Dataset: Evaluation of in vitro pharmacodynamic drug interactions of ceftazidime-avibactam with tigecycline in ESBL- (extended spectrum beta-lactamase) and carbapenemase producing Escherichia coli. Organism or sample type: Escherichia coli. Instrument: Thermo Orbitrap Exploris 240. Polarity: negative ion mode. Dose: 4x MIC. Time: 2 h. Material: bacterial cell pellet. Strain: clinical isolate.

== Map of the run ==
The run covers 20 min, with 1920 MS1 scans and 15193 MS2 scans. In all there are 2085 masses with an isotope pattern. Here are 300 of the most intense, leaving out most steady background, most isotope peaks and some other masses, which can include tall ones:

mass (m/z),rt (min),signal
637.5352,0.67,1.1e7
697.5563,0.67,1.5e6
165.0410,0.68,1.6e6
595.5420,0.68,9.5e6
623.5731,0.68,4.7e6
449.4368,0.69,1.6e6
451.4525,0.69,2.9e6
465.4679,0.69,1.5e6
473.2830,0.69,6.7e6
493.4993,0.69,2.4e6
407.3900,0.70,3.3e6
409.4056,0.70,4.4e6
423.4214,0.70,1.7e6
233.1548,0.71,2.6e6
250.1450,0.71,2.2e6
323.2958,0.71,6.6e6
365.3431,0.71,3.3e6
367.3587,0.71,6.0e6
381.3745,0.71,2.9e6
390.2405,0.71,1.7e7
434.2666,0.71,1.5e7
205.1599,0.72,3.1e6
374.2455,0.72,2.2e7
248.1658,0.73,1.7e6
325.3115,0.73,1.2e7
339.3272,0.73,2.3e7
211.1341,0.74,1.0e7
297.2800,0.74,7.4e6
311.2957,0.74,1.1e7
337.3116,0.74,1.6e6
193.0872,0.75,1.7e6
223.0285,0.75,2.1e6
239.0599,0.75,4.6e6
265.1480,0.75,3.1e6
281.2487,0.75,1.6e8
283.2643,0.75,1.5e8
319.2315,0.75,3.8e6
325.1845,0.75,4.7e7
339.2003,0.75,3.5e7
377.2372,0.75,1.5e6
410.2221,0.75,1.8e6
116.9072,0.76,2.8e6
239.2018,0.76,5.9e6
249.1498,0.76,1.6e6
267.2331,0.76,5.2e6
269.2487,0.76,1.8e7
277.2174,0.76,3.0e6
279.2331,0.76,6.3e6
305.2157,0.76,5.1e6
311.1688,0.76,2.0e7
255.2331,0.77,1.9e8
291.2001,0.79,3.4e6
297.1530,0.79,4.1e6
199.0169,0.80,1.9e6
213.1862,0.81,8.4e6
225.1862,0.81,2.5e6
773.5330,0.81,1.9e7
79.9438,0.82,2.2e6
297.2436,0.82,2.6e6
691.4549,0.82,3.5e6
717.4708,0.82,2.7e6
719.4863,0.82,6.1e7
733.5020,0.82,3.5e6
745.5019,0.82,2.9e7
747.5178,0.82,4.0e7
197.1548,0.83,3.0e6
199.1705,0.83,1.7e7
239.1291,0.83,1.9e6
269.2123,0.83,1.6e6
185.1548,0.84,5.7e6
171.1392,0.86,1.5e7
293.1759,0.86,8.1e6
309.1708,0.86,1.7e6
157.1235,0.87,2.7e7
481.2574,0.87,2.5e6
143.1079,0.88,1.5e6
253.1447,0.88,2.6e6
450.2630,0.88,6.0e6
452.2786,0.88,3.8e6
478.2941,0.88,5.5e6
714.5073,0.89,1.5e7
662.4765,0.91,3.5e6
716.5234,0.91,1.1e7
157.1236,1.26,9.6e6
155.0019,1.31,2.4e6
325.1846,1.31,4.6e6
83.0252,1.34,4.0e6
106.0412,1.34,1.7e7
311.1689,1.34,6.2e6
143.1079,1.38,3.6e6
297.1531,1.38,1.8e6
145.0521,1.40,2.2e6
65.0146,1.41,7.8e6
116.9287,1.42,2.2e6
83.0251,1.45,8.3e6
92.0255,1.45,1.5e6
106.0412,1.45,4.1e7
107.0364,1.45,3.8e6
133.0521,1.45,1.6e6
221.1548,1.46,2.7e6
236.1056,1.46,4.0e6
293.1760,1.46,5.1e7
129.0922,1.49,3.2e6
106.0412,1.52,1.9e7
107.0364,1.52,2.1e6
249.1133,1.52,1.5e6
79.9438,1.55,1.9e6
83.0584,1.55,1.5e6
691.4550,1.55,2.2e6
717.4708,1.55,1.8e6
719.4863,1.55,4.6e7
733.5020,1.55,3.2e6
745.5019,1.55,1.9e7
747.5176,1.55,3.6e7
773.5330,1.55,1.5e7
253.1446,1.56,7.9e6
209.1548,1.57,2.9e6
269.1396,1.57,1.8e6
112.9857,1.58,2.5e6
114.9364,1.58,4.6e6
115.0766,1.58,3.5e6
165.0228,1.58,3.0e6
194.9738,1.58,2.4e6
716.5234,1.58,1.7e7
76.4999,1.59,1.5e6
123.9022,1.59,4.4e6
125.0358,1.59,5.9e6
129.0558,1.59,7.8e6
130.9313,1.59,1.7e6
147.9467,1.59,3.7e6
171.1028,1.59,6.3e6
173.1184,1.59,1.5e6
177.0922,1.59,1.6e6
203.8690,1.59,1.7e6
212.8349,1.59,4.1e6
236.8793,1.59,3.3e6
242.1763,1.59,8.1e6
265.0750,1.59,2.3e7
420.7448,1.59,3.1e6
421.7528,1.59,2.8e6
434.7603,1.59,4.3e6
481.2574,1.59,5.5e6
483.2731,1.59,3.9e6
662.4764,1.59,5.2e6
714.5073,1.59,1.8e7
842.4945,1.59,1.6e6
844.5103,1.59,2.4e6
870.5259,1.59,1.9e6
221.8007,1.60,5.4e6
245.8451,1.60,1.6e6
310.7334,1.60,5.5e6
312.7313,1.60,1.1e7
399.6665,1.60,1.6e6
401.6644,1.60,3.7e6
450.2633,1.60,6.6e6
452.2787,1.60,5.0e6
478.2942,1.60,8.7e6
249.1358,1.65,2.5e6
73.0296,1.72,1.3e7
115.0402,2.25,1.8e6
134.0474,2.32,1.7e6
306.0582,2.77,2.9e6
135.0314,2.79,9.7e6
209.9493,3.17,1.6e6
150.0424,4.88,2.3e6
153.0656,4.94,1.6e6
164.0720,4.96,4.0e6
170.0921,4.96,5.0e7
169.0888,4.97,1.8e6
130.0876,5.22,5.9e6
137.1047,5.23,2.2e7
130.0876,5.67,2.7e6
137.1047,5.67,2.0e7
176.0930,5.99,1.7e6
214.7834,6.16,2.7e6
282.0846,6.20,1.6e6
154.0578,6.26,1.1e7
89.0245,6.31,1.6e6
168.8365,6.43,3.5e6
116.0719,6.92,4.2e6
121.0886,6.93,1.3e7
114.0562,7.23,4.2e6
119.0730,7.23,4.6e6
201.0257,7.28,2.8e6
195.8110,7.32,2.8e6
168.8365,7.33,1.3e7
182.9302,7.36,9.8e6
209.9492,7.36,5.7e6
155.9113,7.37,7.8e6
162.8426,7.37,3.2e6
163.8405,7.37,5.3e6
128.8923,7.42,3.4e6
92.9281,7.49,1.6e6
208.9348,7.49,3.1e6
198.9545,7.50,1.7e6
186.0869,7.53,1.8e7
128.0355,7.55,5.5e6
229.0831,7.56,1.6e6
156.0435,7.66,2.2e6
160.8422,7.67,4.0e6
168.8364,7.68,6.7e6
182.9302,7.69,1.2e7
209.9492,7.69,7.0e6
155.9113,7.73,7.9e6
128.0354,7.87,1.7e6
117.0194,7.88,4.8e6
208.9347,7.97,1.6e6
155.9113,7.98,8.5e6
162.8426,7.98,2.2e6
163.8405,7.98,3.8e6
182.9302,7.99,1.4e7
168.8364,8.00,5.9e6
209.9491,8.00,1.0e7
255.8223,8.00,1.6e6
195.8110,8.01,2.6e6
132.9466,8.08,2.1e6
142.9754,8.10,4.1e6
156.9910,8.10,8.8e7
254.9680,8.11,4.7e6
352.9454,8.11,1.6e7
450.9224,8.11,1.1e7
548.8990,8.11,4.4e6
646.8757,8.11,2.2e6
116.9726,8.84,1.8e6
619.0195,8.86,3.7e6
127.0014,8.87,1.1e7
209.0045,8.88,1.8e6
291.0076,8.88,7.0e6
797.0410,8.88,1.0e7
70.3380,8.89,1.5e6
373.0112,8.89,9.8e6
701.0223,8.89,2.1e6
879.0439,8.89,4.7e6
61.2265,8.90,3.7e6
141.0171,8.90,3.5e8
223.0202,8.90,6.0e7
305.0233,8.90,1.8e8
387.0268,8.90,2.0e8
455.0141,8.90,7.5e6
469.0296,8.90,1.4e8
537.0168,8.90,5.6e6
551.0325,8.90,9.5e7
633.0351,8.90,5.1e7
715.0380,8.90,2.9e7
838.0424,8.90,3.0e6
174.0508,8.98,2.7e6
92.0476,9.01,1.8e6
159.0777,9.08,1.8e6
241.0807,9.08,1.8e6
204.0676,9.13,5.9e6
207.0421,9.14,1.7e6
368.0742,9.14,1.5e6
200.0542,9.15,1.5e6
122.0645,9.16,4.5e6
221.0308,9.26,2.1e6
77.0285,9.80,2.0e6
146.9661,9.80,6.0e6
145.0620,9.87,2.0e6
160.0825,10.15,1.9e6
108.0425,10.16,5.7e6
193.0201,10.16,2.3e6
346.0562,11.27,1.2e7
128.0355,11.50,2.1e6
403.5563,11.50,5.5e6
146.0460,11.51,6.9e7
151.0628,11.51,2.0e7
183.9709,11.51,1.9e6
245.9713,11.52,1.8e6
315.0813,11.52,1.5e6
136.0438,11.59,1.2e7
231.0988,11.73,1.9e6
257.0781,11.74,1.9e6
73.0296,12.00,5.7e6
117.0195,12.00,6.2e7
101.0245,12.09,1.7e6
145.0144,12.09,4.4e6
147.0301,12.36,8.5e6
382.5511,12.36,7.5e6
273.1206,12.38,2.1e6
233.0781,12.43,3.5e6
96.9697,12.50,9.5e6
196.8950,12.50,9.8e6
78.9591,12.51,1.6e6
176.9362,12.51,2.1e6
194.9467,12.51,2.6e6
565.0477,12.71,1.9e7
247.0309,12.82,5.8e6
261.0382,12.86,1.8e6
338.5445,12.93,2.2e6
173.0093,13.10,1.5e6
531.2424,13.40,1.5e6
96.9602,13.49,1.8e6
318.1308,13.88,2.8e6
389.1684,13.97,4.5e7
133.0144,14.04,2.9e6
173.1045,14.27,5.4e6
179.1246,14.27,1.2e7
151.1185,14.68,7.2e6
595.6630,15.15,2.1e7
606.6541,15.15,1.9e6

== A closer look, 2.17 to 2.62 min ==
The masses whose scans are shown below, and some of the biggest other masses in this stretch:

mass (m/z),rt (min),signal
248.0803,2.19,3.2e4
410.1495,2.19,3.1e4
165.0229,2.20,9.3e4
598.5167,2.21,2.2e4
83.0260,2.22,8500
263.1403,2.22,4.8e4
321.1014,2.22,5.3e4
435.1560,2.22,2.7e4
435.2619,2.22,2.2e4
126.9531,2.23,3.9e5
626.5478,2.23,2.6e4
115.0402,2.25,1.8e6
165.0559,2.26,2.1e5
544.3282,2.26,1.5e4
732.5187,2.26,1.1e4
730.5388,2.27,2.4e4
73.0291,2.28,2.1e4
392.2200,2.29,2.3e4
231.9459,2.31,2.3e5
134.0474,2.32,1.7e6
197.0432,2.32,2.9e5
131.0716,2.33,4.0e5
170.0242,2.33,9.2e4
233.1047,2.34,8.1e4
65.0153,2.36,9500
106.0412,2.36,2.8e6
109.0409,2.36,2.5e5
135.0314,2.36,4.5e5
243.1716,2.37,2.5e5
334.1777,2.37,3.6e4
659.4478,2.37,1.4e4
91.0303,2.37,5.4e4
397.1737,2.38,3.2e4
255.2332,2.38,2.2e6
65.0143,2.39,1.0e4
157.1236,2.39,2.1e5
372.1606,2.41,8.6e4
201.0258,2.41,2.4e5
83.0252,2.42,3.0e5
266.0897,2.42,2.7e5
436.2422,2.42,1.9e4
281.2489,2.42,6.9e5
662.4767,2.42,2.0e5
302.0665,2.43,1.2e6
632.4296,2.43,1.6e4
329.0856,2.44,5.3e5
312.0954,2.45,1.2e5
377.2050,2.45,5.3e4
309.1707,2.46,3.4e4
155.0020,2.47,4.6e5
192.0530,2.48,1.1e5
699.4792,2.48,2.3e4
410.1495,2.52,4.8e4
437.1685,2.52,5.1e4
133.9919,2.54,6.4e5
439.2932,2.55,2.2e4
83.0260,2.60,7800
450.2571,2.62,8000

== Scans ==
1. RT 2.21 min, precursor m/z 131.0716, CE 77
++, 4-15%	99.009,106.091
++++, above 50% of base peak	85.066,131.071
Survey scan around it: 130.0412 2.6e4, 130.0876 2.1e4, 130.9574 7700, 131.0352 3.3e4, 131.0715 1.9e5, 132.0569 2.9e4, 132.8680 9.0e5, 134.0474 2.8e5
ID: Ion formula C6H11O3-; adduct and structure open.
Peak formulas, by exact mass: 131.071 precursor | 85.066 C5H9O- loss of CH2O2

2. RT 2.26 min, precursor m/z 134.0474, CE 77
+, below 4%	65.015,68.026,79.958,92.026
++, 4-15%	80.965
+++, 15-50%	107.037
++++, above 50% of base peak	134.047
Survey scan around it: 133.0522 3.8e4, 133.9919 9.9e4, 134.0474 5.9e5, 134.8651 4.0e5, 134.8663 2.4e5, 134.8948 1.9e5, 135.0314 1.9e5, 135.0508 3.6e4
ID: [M-H]- of C5H5N5: Adenine, Nc1nc[nH]c2ncnc1-2.
Peak formulas, by exact mass: 134.047 precursor | 107.037 C4H3N4- loss of HCN | 92.026 C4H2N3- loss of CH2N2 | 65.015 C3HN2- loss of C2H3N3
Structure candidates for C5H5N5 [M-H]-, most likely first: 0.91 Adenine, Nc1nc[nH]c2ncnc1-2 | 0.09 other

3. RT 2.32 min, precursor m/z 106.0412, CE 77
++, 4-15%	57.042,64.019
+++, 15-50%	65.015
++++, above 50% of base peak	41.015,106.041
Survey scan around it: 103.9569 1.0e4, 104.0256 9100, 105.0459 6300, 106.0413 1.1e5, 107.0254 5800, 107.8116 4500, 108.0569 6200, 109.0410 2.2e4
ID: Ion formula C5H4N3-; adduct and structure open. Possibly formed in the source.
Peak formulas, by exact mass: 106.041 precursor | 65.015 C3HN2- loss of C2H3N | 64.019 C4H2N- loss of CH2N2

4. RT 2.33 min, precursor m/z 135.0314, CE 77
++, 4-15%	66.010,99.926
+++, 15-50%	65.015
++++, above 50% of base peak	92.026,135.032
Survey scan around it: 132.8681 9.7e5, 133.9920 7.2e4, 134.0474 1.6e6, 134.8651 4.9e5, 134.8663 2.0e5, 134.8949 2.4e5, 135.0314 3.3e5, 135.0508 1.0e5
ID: Ion formula C5H3N4O-; adduct and structure open. Class: Imidazopyrimidines.
Peak formulas, by exact mass: 135.032 precursor | 92.026 C4H2N3- loss of HNCO | 65.015 C3HN2- loss of C2H2N2O

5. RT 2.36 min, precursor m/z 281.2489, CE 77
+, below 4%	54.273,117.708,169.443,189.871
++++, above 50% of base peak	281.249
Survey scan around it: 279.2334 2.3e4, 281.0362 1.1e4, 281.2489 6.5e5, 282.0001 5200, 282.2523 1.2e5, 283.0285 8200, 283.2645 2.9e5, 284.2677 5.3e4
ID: Tentative composition C18H33O2-. A better scan would help confirm this.

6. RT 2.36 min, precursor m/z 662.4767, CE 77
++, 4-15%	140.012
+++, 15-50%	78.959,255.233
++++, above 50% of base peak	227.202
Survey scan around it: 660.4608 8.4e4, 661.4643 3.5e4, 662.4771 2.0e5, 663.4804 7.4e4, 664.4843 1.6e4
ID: Fragments are those of a phosphatidylethanolamine. Mass fits PE 14:0_16:0, C35H70NO8P, as [M-H]-.
Peak formulas, by exact mass: 255.233 C16H31O2- | 227.202 C14H27O2- | 140.012 C2H7NO4P- | 78.959 O3P-

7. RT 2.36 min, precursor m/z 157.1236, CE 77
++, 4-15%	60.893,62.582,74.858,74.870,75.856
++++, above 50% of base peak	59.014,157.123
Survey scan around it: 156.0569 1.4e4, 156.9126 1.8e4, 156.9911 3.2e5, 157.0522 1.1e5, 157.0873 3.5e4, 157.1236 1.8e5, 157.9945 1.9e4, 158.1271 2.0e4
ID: Likely formula C9H18O2 ([M-H]-, ion C9H17O2-). A better scan would help confirm this. The spectrum may be mixed.
Peak formulas, by exact mass: 157.123 precursor | 59.014 C2H3O2- loss of C7H14
Structure candidates for C9H18O2 [M-H]-, most likely first: 0.31 Heptyl acetate, CCCCCCCOC(C)=O | 0.69 other

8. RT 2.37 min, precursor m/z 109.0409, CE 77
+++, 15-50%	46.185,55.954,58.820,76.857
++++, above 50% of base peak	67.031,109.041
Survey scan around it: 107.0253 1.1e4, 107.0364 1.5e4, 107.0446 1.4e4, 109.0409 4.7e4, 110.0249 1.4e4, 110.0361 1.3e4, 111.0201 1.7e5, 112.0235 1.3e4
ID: Ion formula C5H5N2O-; adduct and structure open. A better scan would help confirm this.

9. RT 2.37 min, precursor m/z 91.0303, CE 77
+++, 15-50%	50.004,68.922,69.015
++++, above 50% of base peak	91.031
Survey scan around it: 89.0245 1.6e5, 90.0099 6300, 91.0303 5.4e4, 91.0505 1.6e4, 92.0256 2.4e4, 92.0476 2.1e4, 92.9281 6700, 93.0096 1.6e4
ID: Likely formula C5H4N2 ([M-H]-, ion C5H3N2-).

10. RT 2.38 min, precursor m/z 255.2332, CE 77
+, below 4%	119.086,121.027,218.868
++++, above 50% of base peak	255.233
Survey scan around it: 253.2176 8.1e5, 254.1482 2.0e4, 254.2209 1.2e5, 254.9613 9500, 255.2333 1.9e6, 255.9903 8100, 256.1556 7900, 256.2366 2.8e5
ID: Tentative composition C16H31O2-. Possibly formed in the source.

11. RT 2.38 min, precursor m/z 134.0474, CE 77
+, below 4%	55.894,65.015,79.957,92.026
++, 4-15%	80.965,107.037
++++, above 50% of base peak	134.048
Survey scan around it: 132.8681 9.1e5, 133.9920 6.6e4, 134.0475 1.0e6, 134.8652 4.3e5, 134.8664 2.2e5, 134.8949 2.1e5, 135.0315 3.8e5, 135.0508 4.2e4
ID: [M-H]- of C5H5N5: Adenine, Nc1nc[nH]c2ncnc1-2.
Peak formulas, by exact mass: 134.048 precursor | 107.037 C4H3N4- loss of HCN | 92.026 C4H2N3- loss of CH2N2 | 65.015 C3HN2- loss of C2H3N3
Structure candidates for C5H5N5 [M-H]-, most likely first: 0.90 Adenine, Nc1nc[nH]c2ncnc1-2 | 0.10 other

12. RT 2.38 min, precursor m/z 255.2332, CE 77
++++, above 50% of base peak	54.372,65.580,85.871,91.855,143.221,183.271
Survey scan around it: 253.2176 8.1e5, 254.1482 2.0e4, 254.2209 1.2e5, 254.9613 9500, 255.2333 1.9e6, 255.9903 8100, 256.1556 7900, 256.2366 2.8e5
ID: Ion formula C16H31O2-; adduct and structure open. A better scan would help confirm this. Much of the strong signal is not assigned to this ion.

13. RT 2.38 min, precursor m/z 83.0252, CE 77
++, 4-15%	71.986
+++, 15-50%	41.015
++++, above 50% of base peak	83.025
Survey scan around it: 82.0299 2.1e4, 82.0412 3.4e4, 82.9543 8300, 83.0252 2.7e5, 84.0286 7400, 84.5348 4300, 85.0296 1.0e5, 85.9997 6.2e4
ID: Ion formula C3H3N2O-; adduct and structure open.

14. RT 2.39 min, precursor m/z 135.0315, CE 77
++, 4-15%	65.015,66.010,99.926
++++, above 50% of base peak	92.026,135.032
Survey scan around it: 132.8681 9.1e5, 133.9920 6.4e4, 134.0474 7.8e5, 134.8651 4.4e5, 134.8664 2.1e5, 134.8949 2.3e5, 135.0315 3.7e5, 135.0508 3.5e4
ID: Ion formula C5H3N4O-; adduct and structure open. Class: Imidazopyrimidines.
Peak formulas, by exact mass: 135.032 precursor | 92.026 C4H2N3- loss of HNCO | 65.015 C3HN2- loss of C2H2N2O

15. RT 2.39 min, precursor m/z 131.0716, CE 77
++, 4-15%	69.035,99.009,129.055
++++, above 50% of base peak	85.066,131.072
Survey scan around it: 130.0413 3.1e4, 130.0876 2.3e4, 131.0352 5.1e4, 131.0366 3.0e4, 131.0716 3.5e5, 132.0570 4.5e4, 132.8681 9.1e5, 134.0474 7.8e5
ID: Ion formula C6H11O3-; adduct and structure open.
Peak formulas, by exact mass: 131.072 precursor | 85.066 C5H9O- loss of CH2O2 | 69.035 C4H5O- loss of C2H6O2

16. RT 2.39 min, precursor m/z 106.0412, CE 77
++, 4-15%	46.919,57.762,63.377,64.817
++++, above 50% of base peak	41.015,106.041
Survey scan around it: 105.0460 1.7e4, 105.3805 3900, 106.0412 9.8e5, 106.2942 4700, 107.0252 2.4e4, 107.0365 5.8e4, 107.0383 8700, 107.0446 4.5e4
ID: Likely formula C5H5N3 ([M-H]-, ion C5H4N3-). A better scan would help confirm this.
Structure candidates for C5H5N3 [M-H]-, most likely first: 0.09 5-methyl-1H-pyrazole-3-carbonitrile, Cc1cc(C#N)n[nH]1 | 0.05 5-ethynyl-1H-imidazol-2-amine, C#Cc1cnc(N)[nH]1 | 0.04 2-(1-aminoethylidene)propanedinitrile, CC(N)=C(C#N)C#N | 0.03 5-methyl-1H-pyrazole-4-carbonitrile, Cc1[nH]ncc1C#N | 0.03 5-methyl-1H-imidazole-4-carbonitrile, Cc1[nH]cnc1C#N | 0.76 other

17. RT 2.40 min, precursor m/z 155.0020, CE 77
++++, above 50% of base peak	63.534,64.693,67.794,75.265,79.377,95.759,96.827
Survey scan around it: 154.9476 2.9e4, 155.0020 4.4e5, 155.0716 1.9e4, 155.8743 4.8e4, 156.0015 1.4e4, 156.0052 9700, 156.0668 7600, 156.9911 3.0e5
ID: Tentative composition C3H7O5S-. A better scan would help confirm this. Much of the strong signal is not assigned to this ion.

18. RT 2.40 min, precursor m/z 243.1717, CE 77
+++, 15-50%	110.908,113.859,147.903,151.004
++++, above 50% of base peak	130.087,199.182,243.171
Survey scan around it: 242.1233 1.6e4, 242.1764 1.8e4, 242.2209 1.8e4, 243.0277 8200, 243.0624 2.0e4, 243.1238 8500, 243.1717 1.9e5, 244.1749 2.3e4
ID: Likely formula C12H24N2O3 ([M-H]-, ion C12H23N2O3-). Class: Carboxylic acids and derivatives.
Peak formulas, by exact mass: 243.171 precursor | 199.182 C11H23N2O- loss of CO2 | 130.087 C6H12NO2-
Structure candidates for C12H24N2O3 [M-H]-, most likely first: 0.20 H-Leu-Ile-OH, CCC(C)C(NC(=O)C(N)CC(C)C)C(=O)O | 0.08 Leucylleucine, CC(C)CC(N)C(=O)NC(CC(C)C)C(=O)O | 0.03 CCCNC(C)C(=O)NC(C(=O)O)C(C)CC (in silico) | 0.69 other

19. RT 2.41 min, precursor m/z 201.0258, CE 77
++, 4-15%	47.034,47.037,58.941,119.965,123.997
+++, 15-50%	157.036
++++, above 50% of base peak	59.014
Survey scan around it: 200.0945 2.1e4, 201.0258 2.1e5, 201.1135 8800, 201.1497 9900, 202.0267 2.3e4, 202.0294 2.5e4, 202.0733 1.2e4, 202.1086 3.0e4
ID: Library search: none. No formula scored well. Neutral losses: CO2 to 157.036.

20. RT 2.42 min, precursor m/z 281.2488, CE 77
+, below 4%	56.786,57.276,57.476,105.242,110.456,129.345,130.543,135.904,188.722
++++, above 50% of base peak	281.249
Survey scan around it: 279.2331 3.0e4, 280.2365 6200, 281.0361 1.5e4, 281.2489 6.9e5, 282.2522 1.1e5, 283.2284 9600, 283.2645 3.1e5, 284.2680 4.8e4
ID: Tentative composition C18H33O2-. A better scan would help confirm this.

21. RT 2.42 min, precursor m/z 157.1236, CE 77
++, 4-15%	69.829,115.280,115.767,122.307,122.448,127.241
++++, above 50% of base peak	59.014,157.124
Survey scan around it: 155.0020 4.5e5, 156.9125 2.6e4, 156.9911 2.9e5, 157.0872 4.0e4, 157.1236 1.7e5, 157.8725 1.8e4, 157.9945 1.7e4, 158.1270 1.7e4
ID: Likely formula C9H18O2 ([M-H]-, ion C9H17O2-). A better scan would help confirm this. The spectrum may be mixed.
Peak formulas, by exact mass: 157.124 precursor | 59.014 C2H3O2- loss of C7H14
Structure candidates for C9H18O2 [M-H]-, most likely first: 0.26 Heptyl acetate, CCCCCCCOC(C)=O | 0.74 other

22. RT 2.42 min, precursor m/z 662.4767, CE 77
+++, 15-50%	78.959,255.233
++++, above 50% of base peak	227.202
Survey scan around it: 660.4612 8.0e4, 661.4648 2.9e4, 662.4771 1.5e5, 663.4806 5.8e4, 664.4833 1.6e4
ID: Ion formula C35H69NO8P-; adduct and structure open. Class: Glycerophospholipids.
Peak formulas, by exact mass: 255.233 C16H31O2- | 227.202 C14H27O2- | 78.959 O3P-

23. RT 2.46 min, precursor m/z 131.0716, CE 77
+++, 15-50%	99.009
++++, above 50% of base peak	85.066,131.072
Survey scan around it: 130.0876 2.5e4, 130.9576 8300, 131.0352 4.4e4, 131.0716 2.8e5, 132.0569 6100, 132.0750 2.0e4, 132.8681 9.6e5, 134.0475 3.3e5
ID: Ion formula C6H11O3-; adduct and structure open.
Peak formulas, by exact mass: 131.072 precursor | 85.066 C5H9O- loss of CH2O2

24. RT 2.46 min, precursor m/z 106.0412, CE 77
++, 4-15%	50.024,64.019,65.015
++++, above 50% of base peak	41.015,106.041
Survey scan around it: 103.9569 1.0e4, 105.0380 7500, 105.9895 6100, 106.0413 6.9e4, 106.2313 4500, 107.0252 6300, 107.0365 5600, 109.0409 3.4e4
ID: Likely formula C5H5N3 ([M-H]-, ion C5H4N3-).
Peak formulas, by exact mass: 106.041 precursor | 65.015 C3HN2- loss of C2H3N | 64.019 C4H2N- loss of CH2N2
Structure candidates for C5H5N3 [M-H]-, most likely first: 0.11 5-ethynyl-1H-imidazol-2-amine, C#Cc1cnc(N)[nH]1 | 0.04 CC(CC#N)=NC#N (in silico) | 0.85 other

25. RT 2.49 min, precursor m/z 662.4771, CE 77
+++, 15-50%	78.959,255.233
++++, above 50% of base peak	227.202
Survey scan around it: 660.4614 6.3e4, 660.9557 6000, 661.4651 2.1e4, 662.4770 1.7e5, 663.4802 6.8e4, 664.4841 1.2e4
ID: Likely formula C35H70NO8P ([M-H]-, ion C35H69NO8P-). Class: Glycerophospholipids.
Peak formulas, by exact mass: 255.233 C16H31O2- | 227.202 C14H27O2- | 78.959 O3P-

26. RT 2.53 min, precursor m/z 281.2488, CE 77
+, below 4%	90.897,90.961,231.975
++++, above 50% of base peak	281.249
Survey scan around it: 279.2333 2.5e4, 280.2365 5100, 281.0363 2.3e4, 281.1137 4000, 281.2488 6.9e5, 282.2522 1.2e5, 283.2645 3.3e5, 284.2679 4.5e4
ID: Ion formula C18H33O2-; adduct and structure open. Possibly formed in the source.

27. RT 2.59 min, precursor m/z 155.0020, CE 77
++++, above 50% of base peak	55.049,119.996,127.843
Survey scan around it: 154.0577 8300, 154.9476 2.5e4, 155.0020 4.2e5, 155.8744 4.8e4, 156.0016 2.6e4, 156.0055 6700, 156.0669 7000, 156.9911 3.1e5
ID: Tentative composition C3H7O5S-. A better scan would help confirm this. Much of the strong signal is not assigned to this ion.

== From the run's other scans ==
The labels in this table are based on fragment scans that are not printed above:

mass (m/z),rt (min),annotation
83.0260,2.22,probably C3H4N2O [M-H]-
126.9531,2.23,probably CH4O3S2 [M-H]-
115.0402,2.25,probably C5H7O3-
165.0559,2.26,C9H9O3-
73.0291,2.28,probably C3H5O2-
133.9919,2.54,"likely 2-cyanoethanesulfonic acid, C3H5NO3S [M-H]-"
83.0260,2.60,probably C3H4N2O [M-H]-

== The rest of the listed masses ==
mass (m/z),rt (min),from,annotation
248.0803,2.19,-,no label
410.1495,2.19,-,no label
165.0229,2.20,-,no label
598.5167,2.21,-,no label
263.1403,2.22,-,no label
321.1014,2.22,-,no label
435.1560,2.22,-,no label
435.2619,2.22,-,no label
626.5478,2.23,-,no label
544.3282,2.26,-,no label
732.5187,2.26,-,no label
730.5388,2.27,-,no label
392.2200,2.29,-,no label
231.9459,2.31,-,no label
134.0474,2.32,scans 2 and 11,"Adenine, C5H5N5 [M-H]-"
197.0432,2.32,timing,probably [M+NO3]- of the molecule that gives 134.0474 (Adenine)
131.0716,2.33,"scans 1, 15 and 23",C6H11O3-
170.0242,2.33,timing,probably [M+Cl]- of the molecule that gives 134.0474 (Adenine)
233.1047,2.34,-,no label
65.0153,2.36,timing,probably an in-source fragment of the molecule that gives 134.0474 (Adenine)
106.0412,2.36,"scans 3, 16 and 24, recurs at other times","probably C5H5N3 [M-H]- (perhaps background, or a peak's tail)"
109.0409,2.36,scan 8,probably C5H5N2O-
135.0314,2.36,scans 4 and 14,C5H3N4O-
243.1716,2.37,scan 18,probably C12H24N2O3 [M-H]-
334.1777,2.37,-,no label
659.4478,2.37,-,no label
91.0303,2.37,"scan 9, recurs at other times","probably C5H4N2 [M-H]- (perhaps background, or a peak's tail)"
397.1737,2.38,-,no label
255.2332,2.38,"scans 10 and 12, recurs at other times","tentatively C16H31O2- (perhaps background, or a peak's tail)"
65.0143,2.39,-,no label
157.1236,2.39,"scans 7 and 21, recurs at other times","probably C9H18O2 [M-H]- (the spectrum may be mixed) (perhaps background, or a peak's tail)"
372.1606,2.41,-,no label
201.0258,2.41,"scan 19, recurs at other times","no label (perhaps background, or a peak's tail)"
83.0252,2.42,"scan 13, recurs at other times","C3H3N2O- (perhaps background, or a peak's tail)"
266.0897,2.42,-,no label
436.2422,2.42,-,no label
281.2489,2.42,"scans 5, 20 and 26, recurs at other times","tentatively C18H33O2- (perhaps background, or a peak's tail)"
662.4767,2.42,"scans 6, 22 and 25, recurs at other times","PE 14:0_16:0, C35H70NO8P [M-H]- (perhaps background, or a peak's tail)"
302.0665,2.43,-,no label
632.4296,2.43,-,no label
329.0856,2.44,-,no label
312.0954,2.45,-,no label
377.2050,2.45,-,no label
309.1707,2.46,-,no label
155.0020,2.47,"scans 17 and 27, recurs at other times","tentatively C3H7O5S- (the spectrum may be mixed) (perhaps background, or a peak's tail)"
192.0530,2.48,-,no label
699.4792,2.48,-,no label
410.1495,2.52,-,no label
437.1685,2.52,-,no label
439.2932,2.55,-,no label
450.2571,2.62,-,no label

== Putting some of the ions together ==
- At 2.32 min, 4 masses probably come from one molecule, Adenine (C5H5N5): 134.0474 [M-H]-, 170.0242 [M+Cl]-, 197.0432 [M+NO3]- and 65.0153 fragment.